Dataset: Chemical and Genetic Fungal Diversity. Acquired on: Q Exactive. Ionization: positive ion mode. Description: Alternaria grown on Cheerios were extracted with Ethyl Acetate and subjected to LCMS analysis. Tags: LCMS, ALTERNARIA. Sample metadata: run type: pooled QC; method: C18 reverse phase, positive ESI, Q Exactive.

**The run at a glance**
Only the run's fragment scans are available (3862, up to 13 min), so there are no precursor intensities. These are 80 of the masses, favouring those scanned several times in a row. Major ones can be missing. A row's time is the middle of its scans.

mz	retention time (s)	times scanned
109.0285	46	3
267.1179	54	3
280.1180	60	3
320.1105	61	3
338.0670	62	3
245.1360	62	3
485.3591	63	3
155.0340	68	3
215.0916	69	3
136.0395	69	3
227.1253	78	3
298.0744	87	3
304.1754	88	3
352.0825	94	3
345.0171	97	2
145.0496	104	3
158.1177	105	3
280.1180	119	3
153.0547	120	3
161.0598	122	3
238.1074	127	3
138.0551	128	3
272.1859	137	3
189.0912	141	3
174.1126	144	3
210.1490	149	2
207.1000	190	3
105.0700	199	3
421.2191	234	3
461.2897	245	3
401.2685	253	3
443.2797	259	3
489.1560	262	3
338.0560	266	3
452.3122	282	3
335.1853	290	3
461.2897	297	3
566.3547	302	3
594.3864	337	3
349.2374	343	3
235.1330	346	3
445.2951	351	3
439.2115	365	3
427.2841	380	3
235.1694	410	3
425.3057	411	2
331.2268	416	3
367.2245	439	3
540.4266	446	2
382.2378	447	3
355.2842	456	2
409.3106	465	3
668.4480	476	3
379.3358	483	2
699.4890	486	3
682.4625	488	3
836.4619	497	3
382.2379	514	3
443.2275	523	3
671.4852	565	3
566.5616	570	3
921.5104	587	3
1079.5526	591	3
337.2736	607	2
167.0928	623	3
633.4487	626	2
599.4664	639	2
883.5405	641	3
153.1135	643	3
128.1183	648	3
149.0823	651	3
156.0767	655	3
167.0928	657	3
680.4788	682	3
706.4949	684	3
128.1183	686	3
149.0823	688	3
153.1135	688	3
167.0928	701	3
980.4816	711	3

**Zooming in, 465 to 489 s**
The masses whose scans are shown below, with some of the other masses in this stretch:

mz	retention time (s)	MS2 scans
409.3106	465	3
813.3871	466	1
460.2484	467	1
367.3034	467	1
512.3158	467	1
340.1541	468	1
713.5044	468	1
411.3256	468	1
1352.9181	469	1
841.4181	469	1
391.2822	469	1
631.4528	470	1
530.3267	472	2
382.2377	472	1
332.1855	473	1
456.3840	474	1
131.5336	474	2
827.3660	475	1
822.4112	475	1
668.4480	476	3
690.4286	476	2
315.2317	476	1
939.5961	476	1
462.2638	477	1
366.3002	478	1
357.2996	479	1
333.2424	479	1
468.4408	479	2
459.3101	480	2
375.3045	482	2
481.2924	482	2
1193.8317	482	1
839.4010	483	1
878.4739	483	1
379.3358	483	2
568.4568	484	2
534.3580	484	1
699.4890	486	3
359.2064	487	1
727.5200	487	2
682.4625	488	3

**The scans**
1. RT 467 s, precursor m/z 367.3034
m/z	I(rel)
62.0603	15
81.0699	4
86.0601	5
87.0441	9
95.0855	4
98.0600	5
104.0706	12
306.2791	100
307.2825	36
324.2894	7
Best ion formula, uncertain: C22H40NO3+. The selected precursor is its M+1 isotope peak. Estimated probability 0.87.

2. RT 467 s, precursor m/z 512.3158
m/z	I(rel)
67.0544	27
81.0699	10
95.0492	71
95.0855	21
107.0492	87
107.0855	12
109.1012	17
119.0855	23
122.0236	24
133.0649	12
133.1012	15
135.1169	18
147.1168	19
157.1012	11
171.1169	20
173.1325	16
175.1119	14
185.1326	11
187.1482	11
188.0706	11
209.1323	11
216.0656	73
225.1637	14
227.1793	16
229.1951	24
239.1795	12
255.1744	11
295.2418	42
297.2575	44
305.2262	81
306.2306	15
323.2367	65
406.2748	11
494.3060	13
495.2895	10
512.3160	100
Composition C34H42NO3+; not identified further. Estimated probability 0.95.
Peaks: 67.0544 C5H7+ | 81.0699 C6H9+ | 95.0492 C6H7O+ | 95.0855 C7H11+ | 107.0492 C7H7O+ | 107.0855 C8H11+ | 109.1012 C8H13+ | 119.0855 C9H11+ | 122.0236 C6H4NO2+ | 133.0649 C9H9O+ | 133.1012 C10H13+ | 135.1169 C10H15+ | 147.1168 C11H15+ | 157.1012 C12H13+ | 171.1169 C13H15+ | 173.1325 C13H17+ | 175.1119 C12H15O+ | 185.1326 C14H17+ | 187.1482 C14H19+ | 188.0706 C11H10NO2+ | 209.1323 C16H17+ | 216.0656 C12H10NO3+ | 225.1637 C17H21+ | 227.1793 C17H23+ | 229.1951 C17H25+ | 239.1795 C18H23+ | 255.1744 C18H23O+ | 295.2418 C22H31+ | 297.2575 C22H33+ | 305.2262 C23H29+ | 323.2367 C23H31O+ | 406.2748 C27H36NO2+ | 494.3060 C34H40NO2+ loss of H2O | 495.2895 C34H39O3+ loss of NH3 | 512.3160 C34H42NO3+ (precursor)

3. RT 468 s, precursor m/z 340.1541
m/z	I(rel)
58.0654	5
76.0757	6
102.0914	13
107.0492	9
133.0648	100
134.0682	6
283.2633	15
Level 4: C20H22NO4+.
Peaks: 58.0654 C3H8N+ | 76.0757 C3H10NO+ | 102.0914 C5H12NO+ | 107.0492 C7H7O+ | 133.0648 C9H9O+

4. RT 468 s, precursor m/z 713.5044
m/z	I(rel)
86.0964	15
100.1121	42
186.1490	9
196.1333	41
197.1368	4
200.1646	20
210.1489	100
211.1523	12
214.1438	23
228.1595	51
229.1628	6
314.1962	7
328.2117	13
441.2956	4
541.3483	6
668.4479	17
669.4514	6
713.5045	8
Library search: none. Formula: undetermined. Mass differences fit C2H7N to 668.4479. Fragments with one fitting formula: 100.1121 C6H14N+, 86.0964 C5H12N+.

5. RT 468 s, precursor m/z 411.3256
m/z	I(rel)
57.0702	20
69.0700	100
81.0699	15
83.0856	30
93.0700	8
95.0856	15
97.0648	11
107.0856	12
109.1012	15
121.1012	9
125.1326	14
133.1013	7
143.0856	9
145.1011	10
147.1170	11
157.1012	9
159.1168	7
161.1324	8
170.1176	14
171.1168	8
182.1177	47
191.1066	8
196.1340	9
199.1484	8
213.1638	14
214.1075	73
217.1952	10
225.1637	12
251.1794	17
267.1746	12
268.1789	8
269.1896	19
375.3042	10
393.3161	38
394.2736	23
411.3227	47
Composition C28H43O2+; not identified further. This scan alone may not settle the call. Estimated probability 0.92.
Peaks: 57.0702 C4H9+ | 69.0700 C5H9+ | 81.0699 C6H9+ | 83.0856 C6H11+ | 93.0700 C7H9+ | 95.0856 C7H11+ | 97.0648 C6H9O+ | 107.0856 C8H11+ | 109.1012 C8H13+ | 121.1012 C9H13+ | 125.1326 C9H17+ | 133.1013 C10H13+ | 143.0856 C11H11+ | 145.1011 C11H13+ | 147.1170 C11H15+ | 157.1012 C12H13+ | 159.1168 C12H15+ | 161.1324 C12H17+ | 171.1168 C13H15+ | 191.1066 C12H15O2+ | 199.1484 C15H19+ | 213.1638 C16H21+ | 217.1952 C16H25+ | 225.1637 C17H21+ | 251.1794 C19H23+ | 267.1746 C19H23O+ | 269.1896 C19H25O+ | 375.3042 C28H39+ loss of 2 H2O | 393.3161 C28H41O+ loss of H2O | 411.3227 C28H43O2+ (precursor)

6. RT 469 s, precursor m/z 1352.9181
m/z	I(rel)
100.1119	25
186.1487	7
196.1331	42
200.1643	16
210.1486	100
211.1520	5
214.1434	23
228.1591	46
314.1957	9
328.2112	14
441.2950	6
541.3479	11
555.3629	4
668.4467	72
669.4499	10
[2M+NH4]+ of C35H61N3O9; a weak lead is CCC(C)C1C(=O)OC(C(C)C)C(=O)N(C)C(CC(C)C)C(=O)OC(C(C)C)C(=O)N(C)C(C(C)C)C(=O)OC(C(C)C)C(=O)N1C or something close to it. Estimated probability 0.52. Likely class: Peptidomimetics. This ion alone may not settle the call.
Peaks: 100.1119 C6H14N+ | 186.1487 C10H20NO2+ | 196.1331 C11H18NO2+ | 200.1643 C11H22NO2+ | 210.1486 C12H20NO2+ | 214.1434 C11H20NO3+ | 228.1591 C12H22NO3+ | 314.1957 C16H28NO5+ | 328.2112 C17H30NO5+

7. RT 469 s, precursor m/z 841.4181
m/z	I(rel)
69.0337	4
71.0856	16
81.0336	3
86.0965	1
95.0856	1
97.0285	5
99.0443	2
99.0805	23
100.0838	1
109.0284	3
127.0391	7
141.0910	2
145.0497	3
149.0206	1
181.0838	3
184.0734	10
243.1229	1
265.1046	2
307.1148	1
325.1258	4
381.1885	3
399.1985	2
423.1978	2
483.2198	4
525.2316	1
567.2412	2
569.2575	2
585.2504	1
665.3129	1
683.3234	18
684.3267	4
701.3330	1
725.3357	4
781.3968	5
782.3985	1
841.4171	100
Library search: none. Formula: undetermined. Mass differences fit C2H4O2 to 781.3968. Fragments with one fitting formula: 145.0497 C6H9O4+, 141.0910 C8H13O2+, 127.0391 C6H7O3+, 109.0284 C6H5O2+, 99.0805 C6H11O+, 99.0443 C5H7O2+, 97.0285 C5H5O2+, 95.0856 C7H11+, 81.0336 C5H5O+, 71.0856 C5H11+, 69.0337 C4H5O+.

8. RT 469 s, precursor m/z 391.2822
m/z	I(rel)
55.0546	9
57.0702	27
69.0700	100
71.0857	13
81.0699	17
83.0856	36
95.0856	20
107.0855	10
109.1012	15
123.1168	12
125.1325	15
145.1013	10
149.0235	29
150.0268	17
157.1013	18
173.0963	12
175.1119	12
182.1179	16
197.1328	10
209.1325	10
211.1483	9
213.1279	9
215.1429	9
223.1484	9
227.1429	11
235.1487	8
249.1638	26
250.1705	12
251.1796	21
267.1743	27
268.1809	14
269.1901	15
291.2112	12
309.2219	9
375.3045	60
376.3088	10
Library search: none. Formula: undetermined. Fragments with one fitting formula: 157.1013 C12H13+, 145.1013 C11H13+, 125.1325 C9H17+, 123.1168 C9H15+, 109.1012 C8H13+, 107.0855 C8H11+, 95.0856 C7H11+, 83.0856 C6H11+, 81.0699 C6H9+, 71.0857 C5H11+, 69.0700 C5H9+, 57.0702 C4H9+, 55.0546 C4H7+.

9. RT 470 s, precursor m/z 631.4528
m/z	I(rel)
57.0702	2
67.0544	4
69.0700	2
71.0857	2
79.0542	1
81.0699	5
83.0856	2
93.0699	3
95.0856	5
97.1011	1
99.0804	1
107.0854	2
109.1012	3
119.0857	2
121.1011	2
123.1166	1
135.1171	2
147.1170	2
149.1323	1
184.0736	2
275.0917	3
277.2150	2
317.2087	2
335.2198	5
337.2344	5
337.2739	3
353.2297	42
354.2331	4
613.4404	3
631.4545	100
Ion C36H64NaO7+, likely [M+Na]+ of C36H64O7; structure open. This scan alone may not settle the call. Estimated probability 0.79.
Peaks: 67.0544 C5H7+ | 69.0700 C5H9+ | 71.0857 C5H11+ | 81.0699 C6H9+ | 83.0856 C6H11+ | 93.0699 C7H9+ | 95.0856 C7H11+ | 107.0854 C8H11+ | 109.1012 C8H13+ | 121.1011 C9H13+ | 135.1171 C10H15+ | 147.1170 C11H15+ | 317.2087 C18H30NaO3+ | 335.2198 C18H32NaO4+ | 337.2344 C18H34NaO4+ | 337.2739 C21H37O3+ | 353.2297 C18H34NaO5+ | 631.4545 C36H64NaO7+ (precursor)

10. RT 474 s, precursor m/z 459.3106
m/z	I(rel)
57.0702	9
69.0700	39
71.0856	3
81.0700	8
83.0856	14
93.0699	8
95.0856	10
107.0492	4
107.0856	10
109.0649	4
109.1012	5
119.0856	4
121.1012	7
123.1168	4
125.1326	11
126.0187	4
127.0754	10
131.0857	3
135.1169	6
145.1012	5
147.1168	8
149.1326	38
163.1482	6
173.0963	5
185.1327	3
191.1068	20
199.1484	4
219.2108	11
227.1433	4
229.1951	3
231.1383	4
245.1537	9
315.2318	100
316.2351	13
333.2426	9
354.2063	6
[M+H]+ of C28H42O5; a weak lead is Chaxine B, CC(C)C(C)C=CC(C)C1CCC2C(=CC(=O)OC3(C)CCC(O)CC3=O)C(=O)CCC21C or something close to it. Estimated probability 0.51.
Ranked candidates for C28H42O5 [M+H]+: Chaxine B, CC(C)C(C)C=CC(C)C1CCC2C(=CC(=O)OC3(C)CCC(O)CC3=O)C(=O)CCC21C: 0.41 | CC(C)C(C)C=CC(C)C1CCC2C(=CC(=O)OC3CCC(C)(O)C(=O)C3)C(=O)CCC21C: 0.16 | other: 0.43
Peaks: 57.0702 C4H9+ | 69.0700 C5H9+ | 81.0700 C6H9+ | 83.0856 C6H11+ | 93.0699 C7H9+ | 95.0856 C7H11+ | 107.0856 C8H11+ | 109.0649 C7H9O+ | 109.1012 C8H13+ | 121.1012 C9H13+ | 125.1326 C9H17+ | 127.0754 C7H11O2+ | 135.1169 C10H15+ | 145.1012 C11H13+ | 147.1168 C11H15+ | 149.1326 C11H17+ | 163.1482 C12H19+ | 173.0963 C12H13O+ | 191.1068 C12H15O2+ | 219.2108 C16H27+ | 227.1433 C16H19O+ | 231.1383 C15H19O2+ | 245.1537 C16H21O2+ | 315.2318 C21H31O2+ | 333.2426 C21H33O3+

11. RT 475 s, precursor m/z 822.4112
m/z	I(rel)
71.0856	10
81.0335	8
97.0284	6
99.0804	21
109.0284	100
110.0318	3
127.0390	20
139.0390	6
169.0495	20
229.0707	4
Ion C38H64NO18+, likely [M+NH4]+ of C38H60O18; structure open. Estimated probability 0.88.
Peaks: 71.0856 C5H11+ | 81.0335 C5H5O+ | 97.0284 C5H5O2+ | 99.0804 C6H11O+ | 109.0284 C6H5O2+ | 127.0390 C6H7O3+ | 139.0390 C7H7O3+ | 169.0495 C8H9O4+

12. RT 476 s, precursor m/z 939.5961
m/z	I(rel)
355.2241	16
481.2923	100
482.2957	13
Appears at about the same time as scan 10, and together they fit one molecule, C28H42O5, as [M+H]+ there and [2M+Na]+ here. That would make the ion C56H84NaO10+.
Peaks: 355.2241 C21H32NaO3+ | 481.2923 C28H42NaO5+

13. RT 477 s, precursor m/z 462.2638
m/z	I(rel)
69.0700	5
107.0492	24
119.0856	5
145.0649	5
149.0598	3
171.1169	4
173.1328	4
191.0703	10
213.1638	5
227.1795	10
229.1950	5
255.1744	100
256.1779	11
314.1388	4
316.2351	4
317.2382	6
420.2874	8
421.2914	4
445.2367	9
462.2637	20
Composition C29H36NO4+; not identified further. Estimated probability 0.99.
Peaks: 69.0700 C5H9+ | 107.0492 C7H7O+ | 119.0856 C9H11+ | 145.0649 C10H9O+ | 171.1169 C13H15+ | 191.0703 C11H11O3+ | 213.1638 C16H21+ | 227.1795 C17H23+ | 229.1950 C17H25+ | 255.1744 C18H23O+ | 314.1388 C18H20NO4+ | 445.2367 C29H33O4+ loss of NH3 | 462.2637 C29H36NO4+ (precursor)

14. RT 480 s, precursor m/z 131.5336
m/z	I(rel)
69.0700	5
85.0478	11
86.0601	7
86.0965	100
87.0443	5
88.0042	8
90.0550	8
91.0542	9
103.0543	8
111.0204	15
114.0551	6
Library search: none. Formula: undetermined.

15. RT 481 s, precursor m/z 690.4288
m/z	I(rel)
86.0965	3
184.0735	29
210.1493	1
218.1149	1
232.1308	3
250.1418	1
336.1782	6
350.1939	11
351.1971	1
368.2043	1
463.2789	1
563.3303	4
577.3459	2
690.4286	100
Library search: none. Formula: undetermined. Fragments with one fitting formula: 86.0965 C5H12N+.

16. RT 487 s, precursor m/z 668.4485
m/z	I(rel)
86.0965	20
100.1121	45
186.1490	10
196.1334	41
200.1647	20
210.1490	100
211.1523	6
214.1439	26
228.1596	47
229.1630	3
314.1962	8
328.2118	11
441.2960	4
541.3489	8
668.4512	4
[M+H]+ of C35H61N3O9; a weak lead is CCC(C)C1C(=O)OC(C(C)C)C(=O)N(C)C(CC(C)C)C(=O)OC(C(C)C)C(=O)N(C)C(C(C)C)C(=O)OC(C(C)C)C(=O)N1C or something close to it. Estimated probability 0.53.
Peaks: 86.0965 C5H12N+ | 100.1121 C6H14N+ | 186.1490 C10H20NO2+ | 196.1334 C11H18NO2+ | 200.1647 C11H22NO2+ | 210.1490 C12H20NO2+ | 214.1439 C11H20NO3+ | 228.1596 C12H22NO3+ | 314.1962 C16H28NO5+ | 328.2118 C17H30NO5+ | 441.2960 C23H41N2O6+ | 541.3489 C28H49N2O8+ | 668.4512 C35H62N3O9+ (precursor)

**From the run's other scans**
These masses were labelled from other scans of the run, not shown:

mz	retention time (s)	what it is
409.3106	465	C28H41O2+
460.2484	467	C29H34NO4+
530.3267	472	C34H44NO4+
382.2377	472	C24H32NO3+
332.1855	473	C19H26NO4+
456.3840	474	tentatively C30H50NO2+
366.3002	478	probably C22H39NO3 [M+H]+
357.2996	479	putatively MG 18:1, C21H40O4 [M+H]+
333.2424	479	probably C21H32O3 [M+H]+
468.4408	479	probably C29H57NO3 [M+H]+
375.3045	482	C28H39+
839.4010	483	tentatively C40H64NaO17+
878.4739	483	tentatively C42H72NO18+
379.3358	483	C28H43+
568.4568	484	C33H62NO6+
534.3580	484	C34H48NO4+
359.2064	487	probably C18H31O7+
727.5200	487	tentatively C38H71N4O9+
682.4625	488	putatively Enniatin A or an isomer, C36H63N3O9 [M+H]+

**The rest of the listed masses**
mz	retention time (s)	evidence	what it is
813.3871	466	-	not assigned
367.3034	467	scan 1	perhaps an isotope peak of C22H40NO3+
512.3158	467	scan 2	C34H42NO3+
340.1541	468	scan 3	C20H22NO4+
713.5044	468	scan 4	not assigned
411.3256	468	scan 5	probably C28H43O2+
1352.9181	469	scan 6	tentatively CCC(C)C1C(=O)OC(C(C)C)C(=O)N(C)C(CC(C)C)C(=O)OC(C(C)C)C(=O)N(C)C(C(C)C)C(=O)OC(C(C)C)C(=O)N1C or an isomer, C35H61N3O9 [2M+NH4]+
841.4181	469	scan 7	not assigned
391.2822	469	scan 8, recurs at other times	not assigned (perhaps background, or a peak's tail)
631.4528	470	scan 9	probably C36H64O7 [M+Na]+
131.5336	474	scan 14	not assigned
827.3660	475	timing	probably [M+Na]+ of the molecule that gives 822.4112 (C38H60O18)
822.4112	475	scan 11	probably C38H60O18 [M+NH4]+
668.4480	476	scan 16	tentatively CCC(C)C1C(=O)OC(C(C)C)C(=O)N(C)C(CC(C)C)C(=O)OC(C(C)C)C(=O)N(C)C(C(C)C)C(=O)OC(C(C)C)C(=O)N1C or an isomer, C35H61N3O9 [M+H]+
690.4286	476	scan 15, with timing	probably [M+Na]+ of the molecule that gives 668.4480 (C35H61N3O9)
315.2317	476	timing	probably [M+H-H2O]+ of the molecule that gives 333.2424 (C21H32O3)
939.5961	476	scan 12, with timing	probably [2M+Na]+ of the molecule that gives 459.3101 (tentatively Chaxine B or an isomer)
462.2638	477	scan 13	C29H36NO4+
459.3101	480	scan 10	tentatively Chaxine B or an isomer, C28H42O5 [M+H]+
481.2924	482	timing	probably [M+Na]+ of the molecule that gives 459.3101 (tentatively Chaxine B or an isomer)
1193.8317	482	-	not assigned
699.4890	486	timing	probably [M+NH4]+ of the molecule that gives 682.4625 (putatively Enniatin A or an isomer)

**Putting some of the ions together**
- At 475 s, 2 masses probably come from one molecule, C38H60O18: 822.4112 [M+NH4]+ and 827.3660 [M+Na]+.
- At 476 s, 2 masses probably come from one molecule, tentatively CCC(C)C1C(=O)OC(C(C)C)C(=O)N(C)C(CC(C)C)C(=O)OC(C(C)C)C(=O)N(C)C(C(C)C)C(=O)OC(C(C)C)C(=O)N1C or an isomer (C35H61N3O9): 668.4480 [M+H]+ and 690.4286 [M+Na]+.
- At 479 s, 2 masses probably come from one molecule, C21H32O3: 333.2424 [M+H]+ and 315.2317 [M+H-H2O]+.
- At 480 s, 3 masses probably come from one molecule, tentatively Chaxine B or an isomer (C28H42O5): 459.3101 [M+H]+, 481.2924 [M+Na]+ and 939.5961 [2M+Na]+.
- At 488 s, 2 masses probably come from one molecule, putatively Enniatin A or an isomer (C36H63N3O9): 682.4625 [M+H]+ and 699.4890 [M+NH4]+.